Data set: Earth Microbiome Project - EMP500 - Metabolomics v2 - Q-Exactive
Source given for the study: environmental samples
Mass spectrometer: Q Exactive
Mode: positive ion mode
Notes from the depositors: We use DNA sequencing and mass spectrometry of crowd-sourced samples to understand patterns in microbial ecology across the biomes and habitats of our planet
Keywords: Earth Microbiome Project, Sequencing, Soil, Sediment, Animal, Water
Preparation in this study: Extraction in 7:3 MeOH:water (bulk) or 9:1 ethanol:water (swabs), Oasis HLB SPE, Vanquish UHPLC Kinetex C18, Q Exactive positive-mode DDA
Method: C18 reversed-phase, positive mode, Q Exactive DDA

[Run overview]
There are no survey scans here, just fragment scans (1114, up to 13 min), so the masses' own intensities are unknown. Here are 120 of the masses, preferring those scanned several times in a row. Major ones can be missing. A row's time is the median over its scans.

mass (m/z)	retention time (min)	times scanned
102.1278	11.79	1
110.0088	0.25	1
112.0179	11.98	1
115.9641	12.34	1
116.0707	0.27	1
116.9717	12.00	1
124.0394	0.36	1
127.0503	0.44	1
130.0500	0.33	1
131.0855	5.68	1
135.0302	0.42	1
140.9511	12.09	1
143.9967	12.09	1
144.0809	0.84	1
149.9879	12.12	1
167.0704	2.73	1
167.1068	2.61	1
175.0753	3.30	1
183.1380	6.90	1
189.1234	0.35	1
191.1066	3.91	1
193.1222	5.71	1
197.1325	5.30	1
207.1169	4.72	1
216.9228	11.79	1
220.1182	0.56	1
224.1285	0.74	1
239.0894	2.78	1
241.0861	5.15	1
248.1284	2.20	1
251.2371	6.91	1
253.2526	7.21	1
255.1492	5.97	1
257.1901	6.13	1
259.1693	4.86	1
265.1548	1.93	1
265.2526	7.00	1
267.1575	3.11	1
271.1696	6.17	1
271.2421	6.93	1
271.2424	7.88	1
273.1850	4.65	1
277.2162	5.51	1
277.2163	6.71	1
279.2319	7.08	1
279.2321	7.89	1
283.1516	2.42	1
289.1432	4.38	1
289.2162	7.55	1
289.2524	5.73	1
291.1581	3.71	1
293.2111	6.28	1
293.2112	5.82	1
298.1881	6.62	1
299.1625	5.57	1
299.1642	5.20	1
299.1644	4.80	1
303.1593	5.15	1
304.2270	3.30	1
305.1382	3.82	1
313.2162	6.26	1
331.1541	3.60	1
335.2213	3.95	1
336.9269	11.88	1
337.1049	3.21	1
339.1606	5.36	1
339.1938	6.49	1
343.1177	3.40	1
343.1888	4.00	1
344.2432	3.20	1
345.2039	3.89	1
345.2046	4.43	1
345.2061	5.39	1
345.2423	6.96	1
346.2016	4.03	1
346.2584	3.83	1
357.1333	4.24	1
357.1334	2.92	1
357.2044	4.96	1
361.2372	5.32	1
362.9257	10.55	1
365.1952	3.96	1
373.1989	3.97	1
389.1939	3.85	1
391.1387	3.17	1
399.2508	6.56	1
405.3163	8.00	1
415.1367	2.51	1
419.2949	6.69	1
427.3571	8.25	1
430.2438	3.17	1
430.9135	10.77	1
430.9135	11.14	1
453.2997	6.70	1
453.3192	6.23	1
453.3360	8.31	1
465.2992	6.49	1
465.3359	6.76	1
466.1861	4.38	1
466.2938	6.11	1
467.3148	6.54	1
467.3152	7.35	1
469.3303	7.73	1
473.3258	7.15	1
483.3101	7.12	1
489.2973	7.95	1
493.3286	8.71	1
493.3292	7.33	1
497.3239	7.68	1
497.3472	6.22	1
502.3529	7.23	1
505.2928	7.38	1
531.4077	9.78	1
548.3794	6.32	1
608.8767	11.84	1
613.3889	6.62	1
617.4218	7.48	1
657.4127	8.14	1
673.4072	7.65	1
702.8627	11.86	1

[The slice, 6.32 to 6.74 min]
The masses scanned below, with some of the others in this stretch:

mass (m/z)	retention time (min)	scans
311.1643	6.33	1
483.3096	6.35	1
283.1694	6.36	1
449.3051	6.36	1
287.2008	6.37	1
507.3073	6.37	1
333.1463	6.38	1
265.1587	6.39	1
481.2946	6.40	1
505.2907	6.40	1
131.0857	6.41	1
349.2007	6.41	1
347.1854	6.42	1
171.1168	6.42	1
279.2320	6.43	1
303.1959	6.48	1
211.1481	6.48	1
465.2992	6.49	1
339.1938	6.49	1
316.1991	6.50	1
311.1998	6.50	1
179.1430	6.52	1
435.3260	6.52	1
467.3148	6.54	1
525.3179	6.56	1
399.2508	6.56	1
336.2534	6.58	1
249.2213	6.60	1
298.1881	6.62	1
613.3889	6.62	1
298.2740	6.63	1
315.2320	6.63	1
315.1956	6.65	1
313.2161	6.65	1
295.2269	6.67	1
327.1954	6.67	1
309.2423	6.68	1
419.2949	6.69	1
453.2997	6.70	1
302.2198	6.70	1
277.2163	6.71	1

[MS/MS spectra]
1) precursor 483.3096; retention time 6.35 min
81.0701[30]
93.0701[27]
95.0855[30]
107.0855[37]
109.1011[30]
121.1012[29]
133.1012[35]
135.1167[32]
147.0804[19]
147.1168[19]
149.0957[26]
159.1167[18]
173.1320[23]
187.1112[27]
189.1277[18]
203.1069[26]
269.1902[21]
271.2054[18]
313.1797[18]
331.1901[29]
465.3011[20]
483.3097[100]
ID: C30H43O5+ fits the precursor's mass; [M+H]+ of C30H42O5. Structure not assigned.
Peak assignments: 483.3097 C30H43O5+ precursor; 465.3011 C30H41O4+ (loss of H2O); 331.1901 C20H27O4+; 313.1797 C20H25O3+; 271.2054 C19H27O+; 269.1902 C19H25O+; 203.1069 C13H15O2+; 189.1277 C13H17O+; 187.1112 C13H15O+; 149.0957 C10H13O+; 147.0804 C10H11O+; 109.1011 C8H13+; 107.0855 C8H11+; 95.0855 C7H11+; 93.0701 C7H9+; 81.0701 C6H9+

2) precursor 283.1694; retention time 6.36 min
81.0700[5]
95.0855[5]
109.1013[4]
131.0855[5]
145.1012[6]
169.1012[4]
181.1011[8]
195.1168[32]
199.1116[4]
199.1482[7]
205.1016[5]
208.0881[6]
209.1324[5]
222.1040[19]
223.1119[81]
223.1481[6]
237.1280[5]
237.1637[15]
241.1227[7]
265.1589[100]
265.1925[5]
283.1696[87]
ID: Composition C19H23O2+; not identified further.
Peak assignments: 283.1696 C19H23O2+ precursor; 265.1589 C19H21O+ (loss of H2O); 241.1227 C16H17O2+ (loss of C3H6); 237.1637 C18H21+ (loss of CH2O2); 237.1280 C17H17O+ (loss of C2H6O); 223.1481 C17H19+ (loss of C2H4O2); 223.1119 C16H15O+ (loss of C3H8O); 222.1040 C16H14O+•; 209.1324 C16H17+ (loss of C3H6O2); 205.1016 C16H13+; 199.1482 C15H19+ (loss of C4H4O2); 199.1116 C14H15O+ (loss of C5H8O); 195.1168 C15H15+ (loss of C4H8O2); 181.1011 C14H13+; 169.1012 C13H13+; 109.1013 C8H13+; 95.0855 C7H11+; 81.0700 C6H9+

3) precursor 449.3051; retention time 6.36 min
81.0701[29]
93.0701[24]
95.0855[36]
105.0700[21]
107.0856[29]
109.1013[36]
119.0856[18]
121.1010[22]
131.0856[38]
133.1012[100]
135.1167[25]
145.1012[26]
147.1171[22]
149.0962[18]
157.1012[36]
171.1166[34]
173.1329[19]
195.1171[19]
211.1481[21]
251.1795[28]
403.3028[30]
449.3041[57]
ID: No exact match. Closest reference: a known compound, CC(C)=CC1CC(C2CCC3(C)C4=CCC5C(C)(C)C(O)CCC5(C)C4CC(C=O)=C23)C(O)O1 ([M+H-2H2O]+ 433.3101), shifted by +15.9949 (+O). That gives C30H41O3+. Reads as an extra oxygen (hydroxylated or oxidized form). The link is tentative.
Peak assignments: 449.3041 C30H41O3+ precursor; 251.1795 C19H23+; 211.1481 C16H19+; 195.1171 C15H15+; 149.0962 C10H13O+; 119.0856 C9H11+; 109.1013 C8H13+; 107.0856 C8H11+; 105.0700 C8H9+; 95.0855 C7H11+; 93.0701 C7H9+; 81.0701 C6H9+

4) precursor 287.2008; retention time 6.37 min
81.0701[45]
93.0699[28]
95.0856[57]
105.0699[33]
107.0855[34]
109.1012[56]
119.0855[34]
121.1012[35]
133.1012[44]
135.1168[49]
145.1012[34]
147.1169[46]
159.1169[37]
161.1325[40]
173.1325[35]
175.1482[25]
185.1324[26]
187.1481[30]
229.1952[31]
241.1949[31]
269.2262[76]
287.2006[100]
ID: Composition C19H27O2+; not identified further.
Peak assignments: 287.2006 C19H27O2+ precursor; 241.1949 C18H25+ (loss of CH2O2); 229.1952 C17H25+ (loss of C2H2O2); 187.1481 C14H19+; 185.1324 C14H17+; 175.1482 C13H19+; 161.1325 C12H17+; 119.0855 C9H11+; 109.1012 C8H13+; 107.0855 C8H11+; 105.0699 C8H9+; 95.0856 C7H11+; 93.0699 C7H9+; 81.0701 C6H9+

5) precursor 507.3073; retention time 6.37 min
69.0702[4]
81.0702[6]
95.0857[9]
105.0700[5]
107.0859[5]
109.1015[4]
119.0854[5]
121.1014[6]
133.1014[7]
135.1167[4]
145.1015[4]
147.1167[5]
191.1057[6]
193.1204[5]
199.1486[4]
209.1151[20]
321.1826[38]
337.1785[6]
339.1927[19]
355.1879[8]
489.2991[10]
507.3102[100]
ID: Tentative composition C30H44NaO5+. Another ion of the same compound would help confirm this.
Peak assignments: 507.3102 C30H44NaO5+ precursor; 489.2991 C30H42NaO4+ (loss of H2O); 355.1879 C20H28NaO4+; 339.1927 C20H28NaO3+; 337.1785 C20H26NaO3+; 321.1826 C20H26NaO2+; 209.1151 C10H18NaO3+; 199.1486 C15H19+; 193.1204 C10H18NaO2+; 119.0854 C9H11+; 109.1015 C8H13+; 107.0859 C8H11+; 105.0700 C8H9+; 95.0857 C7H11+; 81.0702 C6H9+; 69.0702 C5H9+

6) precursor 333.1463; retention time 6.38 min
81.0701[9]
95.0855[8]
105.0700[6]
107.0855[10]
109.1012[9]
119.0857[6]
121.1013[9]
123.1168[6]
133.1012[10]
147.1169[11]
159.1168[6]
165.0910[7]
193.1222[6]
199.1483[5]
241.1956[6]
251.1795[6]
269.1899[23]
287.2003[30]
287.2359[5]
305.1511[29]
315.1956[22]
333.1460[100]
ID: Tentative composition C20H22NaO3+. Another ion of the same compound would help confirm this.
Peak assignments: 333.1460 C20H22NaO3+ precursor; 305.1511 C19H22NaO2+ (loss of CO); 199.1483 C15H19+; 193.1222 C12H17O2+; 165.0910 C10H13O2+; 123.1168 C9H15+; 119.0857 C9H11+; 109.1012 C8H13+; 107.0855 C8H11+; 105.0700 C8H9+; 95.0855 C7H11+; 81.0701 C6H9+

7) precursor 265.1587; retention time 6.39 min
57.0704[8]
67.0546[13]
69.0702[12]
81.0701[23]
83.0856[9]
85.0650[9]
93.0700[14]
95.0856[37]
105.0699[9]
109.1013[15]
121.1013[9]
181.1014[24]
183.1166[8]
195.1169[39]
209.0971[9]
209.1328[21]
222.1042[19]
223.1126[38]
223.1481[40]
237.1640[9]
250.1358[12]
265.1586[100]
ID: Composition C19H21O+; not identified further.
Peak assignments: 265.1586 C19H21O+ precursor; 250.1358 C18H18O+•; 237.1640 C18H21+ (loss of CO); 223.1481 C17H19+ (loss of C2H2O); 223.1126 C16H15O+ (loss of C3H6); 222.1042 C16H14O+•; 209.1328 C16H17+ (loss of C3H4O); 209.0971 C15H13O+ (loss of C4H8); 195.1169 C15H15+ (loss of C4H6O); 183.1166 C14H15+ (loss of C5H6O); 181.1014 C14H13+ (loss of C5H8O); 109.1013 C8H13+; 105.0699 C8H9+; 95.0856 C7H11+; 93.0700 C7H9+; 85.0650 C5H9O+; 83.0856 C6H11+; 81.0701 C6H9+; 69.0702 C5H9+; 67.0546 C5H7+; 57.0704 C4H9+
Possible structures for C19H22O2 [M+H-H2O]+ (probability): Cannabivarin, CCCc1cc(O)c2c(c1)OC(C)(C)c1ccc(C)cc1-2 0.11; C=C1CCc2c(C)ccc3c2C(O)(C1)C(=O)C(C(C)C)=C3 0.04; something else 0.85

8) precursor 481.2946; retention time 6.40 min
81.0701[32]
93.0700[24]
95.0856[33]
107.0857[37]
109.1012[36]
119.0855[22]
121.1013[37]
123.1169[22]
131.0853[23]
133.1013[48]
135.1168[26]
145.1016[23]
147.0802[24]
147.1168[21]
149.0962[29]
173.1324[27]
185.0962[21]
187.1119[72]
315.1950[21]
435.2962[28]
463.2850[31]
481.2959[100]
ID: The ion is best explained as C30H41O5+.
Peak assignments: 481.2959 C30H41O5+ precursor; 463.2850 C30H39O4+ (loss of H2O); 315.1950 C20H27O3+; 187.1119 C13H15O+; 185.0962 C13H13O+; 149.0962 C10H13O+; 147.0802 C10H11O+; 123.1169 C9H15+; 119.0855 C9H11+; 109.1012 C8H13+; 107.0857 C8H11+; 95.0856 C7H11+; 93.0700 C7H9+; 81.0701 C6H9+

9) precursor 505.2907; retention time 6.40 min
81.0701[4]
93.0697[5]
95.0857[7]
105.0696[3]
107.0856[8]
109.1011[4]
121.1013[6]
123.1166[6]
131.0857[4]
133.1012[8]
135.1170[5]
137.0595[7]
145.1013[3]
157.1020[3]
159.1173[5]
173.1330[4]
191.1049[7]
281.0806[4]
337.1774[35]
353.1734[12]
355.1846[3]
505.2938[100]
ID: Elutes with scan 1, and the two masses fit one molecule, C30H42O5, as [M+H]+ there and [M+Na]+ here. From this scan alone: By mass alone: 123.1166 C9H15+, 109.1011 C8H13+, 107.0856 C8H11+, 105.0696 C8H9+, 95.0857 C7H11+, 93.0697 C7H9+, 81.0701 C6H9+.

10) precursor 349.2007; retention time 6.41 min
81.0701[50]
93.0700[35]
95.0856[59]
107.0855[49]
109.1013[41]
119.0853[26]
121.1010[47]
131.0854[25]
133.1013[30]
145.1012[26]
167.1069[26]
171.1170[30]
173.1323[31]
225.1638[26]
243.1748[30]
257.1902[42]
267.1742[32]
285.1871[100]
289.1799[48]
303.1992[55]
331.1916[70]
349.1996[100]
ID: Likely formula C20H28O5 ([M+H]+, ion C20H29O5+).
Peak assignments: 349.1996 C20H29O5+ precursor; 289.1799 C18H25O3+ (loss of C2H4O2); 267.1742 C19H23O+; 257.1902 C18H25O+ (loss of C2H4O4); 243.1748 C17H23O+; 225.1638 C17H21+; 167.1069 C10H15O2+; 119.0853 C9H11+; 109.1013 C8H13+; 107.0855 C8H11+; 95.0856 C7H11+; 93.0700 C7H9+; 81.0701 C6H9+

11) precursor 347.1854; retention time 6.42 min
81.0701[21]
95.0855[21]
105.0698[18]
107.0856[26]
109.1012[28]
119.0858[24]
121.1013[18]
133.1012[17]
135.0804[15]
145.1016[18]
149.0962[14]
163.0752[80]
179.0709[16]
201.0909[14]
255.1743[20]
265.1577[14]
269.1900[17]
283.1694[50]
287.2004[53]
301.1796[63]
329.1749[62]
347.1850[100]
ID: Composition C20H27O5+; not identified further.
Peak assignments: 347.1850 C20H27O5+ precursor; 329.1749 C20H25O4+ (loss of H2O); 301.1796 C19H25O3+ (loss of CH2O2); 283.1694 C19H23O2+ (loss of CH2O2 + H2O); 269.1900 C19H25O+ (loss of CH2O4); 255.1743 C18H23O+ (loss of C2H4O4); 201.0909 C13H13O2+; 179.0709 C10H11O3+; 163.0752 C10H11O2+; 149.0962 C10H13O+; 135.0804 C9H11O+; 119.0858 C9H11+; 109.1012 C8H13+; 107.0856 C8H11+; 105.0698 C8H9+; 95.0855 C7H11+; 81.0701 C6H9+

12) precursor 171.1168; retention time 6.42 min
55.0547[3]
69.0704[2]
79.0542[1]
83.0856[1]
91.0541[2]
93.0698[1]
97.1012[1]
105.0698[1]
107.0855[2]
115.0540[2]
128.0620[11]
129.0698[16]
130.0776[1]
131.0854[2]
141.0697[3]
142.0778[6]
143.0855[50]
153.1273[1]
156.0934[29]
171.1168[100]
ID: Composition C13H15+; not identified further.
Peak assignments: 156.0934 C12H12+•; 143.0855 C11H11+ (loss of C2H4); 142.0778 C11H10+•; 141.0697 C11H9+ (loss of C2H6); 129.0698 C10H9+ (loss of C3H6); 128.0620 C10H8+•; 115.0540 C9H7+ (loss of C4H8); 69.0704 C5H9+; 55.0547 C4H7+

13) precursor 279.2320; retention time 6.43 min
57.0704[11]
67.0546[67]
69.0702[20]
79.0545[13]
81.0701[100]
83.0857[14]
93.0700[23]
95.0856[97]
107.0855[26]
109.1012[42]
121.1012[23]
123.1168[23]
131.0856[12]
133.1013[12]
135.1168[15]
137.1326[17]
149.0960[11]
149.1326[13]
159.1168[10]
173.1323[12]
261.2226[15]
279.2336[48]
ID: Composition C18H31O2+; not identified further. Likely class: Fatty Acyls.
Peak assignments: 279.2336 C18H31O2+ precursor; 149.1326 C11H17+; 149.0960 C10H13O+; 137.1326 C10H17+; 123.1168 C9H15+; 109.1012 C8H13+; 107.0855 C8H11+; 95.0856 C7H11+; 93.0700 C7H9+; 83.0857 C6H11+; 81.0701 C6H9+; 79.0545 C6H7+; 69.0702 C5H9+; 67.0546 C5H7+; 57.0704 C4H9+

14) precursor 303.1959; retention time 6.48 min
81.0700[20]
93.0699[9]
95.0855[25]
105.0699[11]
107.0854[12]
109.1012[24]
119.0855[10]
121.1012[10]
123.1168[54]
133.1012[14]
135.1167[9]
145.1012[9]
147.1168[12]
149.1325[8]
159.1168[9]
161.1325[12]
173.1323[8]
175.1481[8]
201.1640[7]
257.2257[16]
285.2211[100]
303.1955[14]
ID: Composition C19H27O3+; not identified further.
Peak assignments: 303.1955 C19H27O3+ precursor; 201.1640 C15H21+; 175.1481 C13H19+; 161.1325 C12H17+; 149.1325 C11H17+; 123.1168 C9H15+; 119.0855 C9H11+; 109.1012 C8H13+; 107.0854 C8H11+; 105.0699 C8H9+; 95.0855 C7H11+; 93.0699 C7H9+; 81.0700 C6H9+

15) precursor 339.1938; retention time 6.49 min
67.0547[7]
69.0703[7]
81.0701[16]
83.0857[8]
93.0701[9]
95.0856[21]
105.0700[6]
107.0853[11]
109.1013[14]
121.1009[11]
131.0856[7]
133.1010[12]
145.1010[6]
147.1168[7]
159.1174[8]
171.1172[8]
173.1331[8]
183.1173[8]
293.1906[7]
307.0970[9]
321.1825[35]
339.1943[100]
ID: Likely formula C20H28O3 ([M+Na]+, ion C20H28NaO3+).
Peak assignments: 339.1943 C20H28NaO3+ precursor; 321.1825 C20H26NaO2+ (loss of H2O); 183.1173 C14H15+; 109.1013 C8H13+; 107.0853 C8H11+; 105.0700 C8H9+; 95.0856 C7H11+; 93.0701 C7H9+; 83.0857 C6H11+; 81.0701 C6H9+; 69.0703 C5H9+; 67.0547 C5H7+

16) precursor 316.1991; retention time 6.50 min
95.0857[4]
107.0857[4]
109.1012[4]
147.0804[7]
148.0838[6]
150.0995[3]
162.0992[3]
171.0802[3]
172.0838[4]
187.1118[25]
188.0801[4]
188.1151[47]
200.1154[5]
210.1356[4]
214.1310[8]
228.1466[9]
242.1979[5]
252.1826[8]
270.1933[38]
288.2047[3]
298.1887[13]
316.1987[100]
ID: Tentative composition C20H27O3+. The selected precursor is its M+1 isotope peak.

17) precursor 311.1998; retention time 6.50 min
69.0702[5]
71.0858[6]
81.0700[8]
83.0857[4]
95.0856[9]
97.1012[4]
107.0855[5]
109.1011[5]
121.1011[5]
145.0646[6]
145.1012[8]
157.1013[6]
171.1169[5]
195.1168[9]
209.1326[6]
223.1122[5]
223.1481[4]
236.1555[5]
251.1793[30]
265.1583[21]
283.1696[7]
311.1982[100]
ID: Neutral losses: C2H4 to 283.1696, C2H6O to 265.1583, C2H4O2 to 251.1793. Candidate ion formulas, none certain: C21H27O2+, score 0.68. Assuming C21H27O2+: assigned ions: 283.1696 C19H23O2+, 265.1583 C19H21O+, 251.1793 C19H23+, 223.1481 C17H19+, 223.1122 C16H15O+, 209.1326 C16H17+, 195.1168 C15H15+, 145.0646 C10H9O+, 109.1011 C8H13+, 107.0855 C8H11+, 97.1012 C7H13+, 95.0856 C7H11+, 83.0857 C6H11+, 81.0700 C6H9+, 71.0858 C5H11+, 69.0702 C5H9+.

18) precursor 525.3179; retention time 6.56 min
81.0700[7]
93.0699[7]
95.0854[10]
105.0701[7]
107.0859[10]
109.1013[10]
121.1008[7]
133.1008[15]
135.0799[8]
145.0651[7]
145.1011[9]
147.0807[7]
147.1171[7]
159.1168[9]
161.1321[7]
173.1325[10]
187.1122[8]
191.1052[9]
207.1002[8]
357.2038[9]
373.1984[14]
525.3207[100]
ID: By mass alone: 161.1321 C12H17+, 109.1013 C8H13+, 107.0859 C8H11+, 105.0701 C8H9+, 95.0854 C7H11+, 93.0699 C7H9+, 81.0700 C6H9+.

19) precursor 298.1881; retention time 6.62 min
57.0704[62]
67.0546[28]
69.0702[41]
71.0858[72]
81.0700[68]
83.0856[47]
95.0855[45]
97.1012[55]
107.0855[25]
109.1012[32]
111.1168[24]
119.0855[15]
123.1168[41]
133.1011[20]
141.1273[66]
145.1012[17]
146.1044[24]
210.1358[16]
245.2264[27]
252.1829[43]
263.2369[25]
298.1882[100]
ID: Neutral losses: CH2O2 to 252.1829. By mass alone: 141.1273 C9H17O+, 123.1168 C9H15+, 119.0855 C9H11+, 111.1168 C8H15+, 109.1012 C8H13+, 107.0855 C8H11+, 97.1012 C7H13+, 95.0855 C7H11+, 83.0856 C6H11+, 81.0700 C6H9+, 71.0858 C5H11+, 69.0702 C5H9+, 67.0546 C5H7+, 57.0704 C4H9+.

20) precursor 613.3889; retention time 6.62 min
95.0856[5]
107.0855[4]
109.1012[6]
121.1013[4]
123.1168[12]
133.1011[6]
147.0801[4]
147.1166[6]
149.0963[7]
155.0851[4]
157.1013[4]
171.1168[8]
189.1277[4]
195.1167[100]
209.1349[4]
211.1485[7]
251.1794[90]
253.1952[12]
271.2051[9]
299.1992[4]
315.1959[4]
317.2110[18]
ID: Candidate ion formulas, none certain: C40H53O5+, score 0.83. Top candidate: [M+H]+ of C40H52O5. Assuming C40H53O5+: fragments: 317.2110 C20H29O3+, 315.1959 C20H27O3+, 271.2051 C19H27O+, 253.1952 C19H25+, 251.1794 C19H23+, 211.1485 C16H19+, 195.1167 C15H15+, 155.0851 C12H11+, 149.0963 C10H13O+, 147.0801 C10H11O+, 123.1168 C9H15+, 109.1012 C8H13+, 107.0855 C8H11+, 95.0856 C7H11+.

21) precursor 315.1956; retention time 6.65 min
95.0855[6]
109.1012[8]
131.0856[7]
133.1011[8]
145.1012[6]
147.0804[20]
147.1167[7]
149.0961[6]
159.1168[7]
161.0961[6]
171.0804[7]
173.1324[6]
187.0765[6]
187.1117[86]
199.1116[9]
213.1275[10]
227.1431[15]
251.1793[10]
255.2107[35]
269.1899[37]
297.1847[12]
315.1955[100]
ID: Tentatively CC(C)c1ccc2c(c1)C(=O)CC1C(C)(C(=O)O)CCCC21C or a related isomer (C20H26O3, [M+H]+).
Peak assignments: 315.1955 C20H27O3+ precursor; 297.1847 C20H25O2+ (loss of H2O); 269.1899 C19H25O+ (loss of CH2O2); 251.1793 C19H23+ (loss of CH2O2 + H2O); 227.1431 C16H19O+ (loss of C4H8O2); 213.1275 C15H17O+; 199.1116 C14H15O+; 187.1117 C13H15O+; 171.0804 C12H11O+; 161.0961 C11H13O+; 149.0961 C10H13O+; 147.0804 C10H11O+; 109.1012 C8H13+; 95.0855 C7H11+
Possible structures for C20H26O3 [M+H]+ (probability): CC(C)c1ccc2c(c1)C(=O)CC1C(C)(C(=O)O)CCCC21C 0.10; CC(C)c1ccc2c(c1)C(=O)CC1C(C)(OC=O)CCCC21C 0.06; something else 0.84

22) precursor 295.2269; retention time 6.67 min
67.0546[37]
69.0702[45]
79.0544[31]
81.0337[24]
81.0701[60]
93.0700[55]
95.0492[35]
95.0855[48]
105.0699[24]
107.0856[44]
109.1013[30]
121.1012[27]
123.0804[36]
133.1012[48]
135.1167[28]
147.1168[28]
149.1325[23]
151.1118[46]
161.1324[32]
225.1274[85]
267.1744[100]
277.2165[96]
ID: Composition C18H31O3+; not identified further.
Peak assignments: 277.2165 C18H29O2+ (loss of H2O); 161.1324 C12H17+; 151.1118 C10H15O+; 149.1325 C11H17+; 123.0804 C8H11O+; 109.1013 C8H13+; 107.0856 C8H11+; 105.0699 C8H9+; 95.0855 C7H11+; 95.0492 C6H7O+; 93.0700 C7H9+; 81.0701 C6H9+; 81.0337 C5H5O+; 79.0544 C6H7+; 69.0702 C5H9+; 67.0546 C5H7+

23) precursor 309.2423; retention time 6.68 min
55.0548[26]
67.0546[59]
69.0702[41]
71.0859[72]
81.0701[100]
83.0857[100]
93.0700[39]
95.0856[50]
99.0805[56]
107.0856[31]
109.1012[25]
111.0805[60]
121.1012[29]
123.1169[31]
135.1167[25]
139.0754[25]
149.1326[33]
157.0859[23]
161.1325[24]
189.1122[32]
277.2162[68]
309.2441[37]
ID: Tentatively the lipid FA 18:3;O methyl ester (C19H32O3, [M+H]+).
Peak assignments: 309.2441 C19H33O3+ precursor; 277.2162 C18H29O2+ (loss of CH4O); 161.1325 C12H17+; 149.1326 C11H17+; 139.0754 C8H11O2+; 123.1169 C9H15+; 111.0805 C7H11O+; 109.1012 C8H13+; 107.0856 C8H11+; 99.0805 C6H11O+; 95.0856 C7H11+; 93.0700 C7H9+; 83.0857 C6H11+; 81.0701 C6H9+; 71.0859 C5H11+; 69.0702 C5H9+; 67.0546 C5H7+; 55.0548 C4H7+

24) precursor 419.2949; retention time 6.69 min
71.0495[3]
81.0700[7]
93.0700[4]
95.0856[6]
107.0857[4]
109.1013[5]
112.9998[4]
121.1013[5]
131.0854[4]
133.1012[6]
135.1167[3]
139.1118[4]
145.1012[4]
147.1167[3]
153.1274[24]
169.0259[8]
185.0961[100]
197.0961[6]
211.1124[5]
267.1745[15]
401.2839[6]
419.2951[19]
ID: Formula only (level 4): ion C29H39O2+; adduct uncertain.
Peak assignments: 419.2951 C29H39O2+ precursor; 401.2839 C29H37O+ (loss of H2O); 267.1745 C19H23O+; 211.1124 C15H15O+; 197.0961 C14H13O+; 185.0961 C13H13O+; 153.1274 C10H17O+; 109.1013 C8H13+; 107.0857 C8H11+; 95.0856 C7H11+; 93.0700 C7H9+; 81.0700 C6H9+

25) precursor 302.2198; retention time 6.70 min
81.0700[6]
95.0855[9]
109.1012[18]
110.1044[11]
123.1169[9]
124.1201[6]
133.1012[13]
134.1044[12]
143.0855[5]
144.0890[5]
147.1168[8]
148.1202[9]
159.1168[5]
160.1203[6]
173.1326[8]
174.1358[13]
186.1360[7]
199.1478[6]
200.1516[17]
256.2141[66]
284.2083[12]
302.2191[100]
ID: Composition C20H29O2+; not identified further. The selected precursor is its M+1 isotope peak.

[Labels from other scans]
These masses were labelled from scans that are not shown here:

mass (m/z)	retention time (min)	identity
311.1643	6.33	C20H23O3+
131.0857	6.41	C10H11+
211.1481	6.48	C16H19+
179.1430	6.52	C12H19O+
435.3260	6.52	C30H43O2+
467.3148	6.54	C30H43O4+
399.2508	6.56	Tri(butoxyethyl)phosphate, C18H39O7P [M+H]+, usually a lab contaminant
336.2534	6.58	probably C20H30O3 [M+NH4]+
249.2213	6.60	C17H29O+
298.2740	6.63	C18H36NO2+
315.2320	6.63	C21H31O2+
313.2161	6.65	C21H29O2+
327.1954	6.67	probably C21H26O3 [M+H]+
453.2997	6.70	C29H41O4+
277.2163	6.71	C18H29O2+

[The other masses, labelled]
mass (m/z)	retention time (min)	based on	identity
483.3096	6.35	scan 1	probably C30H42O5 [M+H]+
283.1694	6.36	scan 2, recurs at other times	C19H23O2+ (perhaps background, or a peak's tail)
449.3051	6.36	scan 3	C30H41O3+
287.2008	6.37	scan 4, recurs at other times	C19H27O2+ (perhaps background, or a peak's tail)
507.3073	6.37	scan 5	tentatively C30H44NaO5+
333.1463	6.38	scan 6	tentatively C20H22NaO3+
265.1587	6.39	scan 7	C19H21O+
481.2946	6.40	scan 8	C30H41O5+
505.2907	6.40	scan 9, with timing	probably [M+Na]+ of the molecule that gives 483.3096 (C30H42O5)
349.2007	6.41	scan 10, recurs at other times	probably C20H28O5 [M+H]+ (perhaps background, or a peak's tail)
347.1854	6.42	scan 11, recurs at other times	C20H27O5+ (perhaps background, or a peak's tail)
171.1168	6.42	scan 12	C13H15+
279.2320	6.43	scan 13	C18H31O2+
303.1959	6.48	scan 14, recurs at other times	C19H27O3+ (perhaps background, or a peak's tail)
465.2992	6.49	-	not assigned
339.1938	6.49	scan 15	probably C20H28O3 [M+Na]+
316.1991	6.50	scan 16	perhaps an isotope peak of C20H27O3+
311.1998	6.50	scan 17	not assigned
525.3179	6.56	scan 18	not assigned
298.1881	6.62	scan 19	not assigned
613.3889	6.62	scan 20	not assigned
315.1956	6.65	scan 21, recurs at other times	tentatively CC(C)c1ccc2c(c1)C(=O)CC1C(C)(C(=O)O)CCCC21C or an isomer, C20H26O3 [M+H]+ (perhaps background, or a peak's tail)
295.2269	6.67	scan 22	C18H31O3+
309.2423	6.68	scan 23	tentatively FA 18:3;O methyl ester, C19H32O3 [M+H]+
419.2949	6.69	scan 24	C29H39O2+
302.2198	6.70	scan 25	perhaps an isotope peak of C20H29O2+

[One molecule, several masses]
- At 6.35 min, 2 masses probably come from one molecule, C30H42O5: 483.3096 [M+H]+ and 505.2907 [M+Na]+.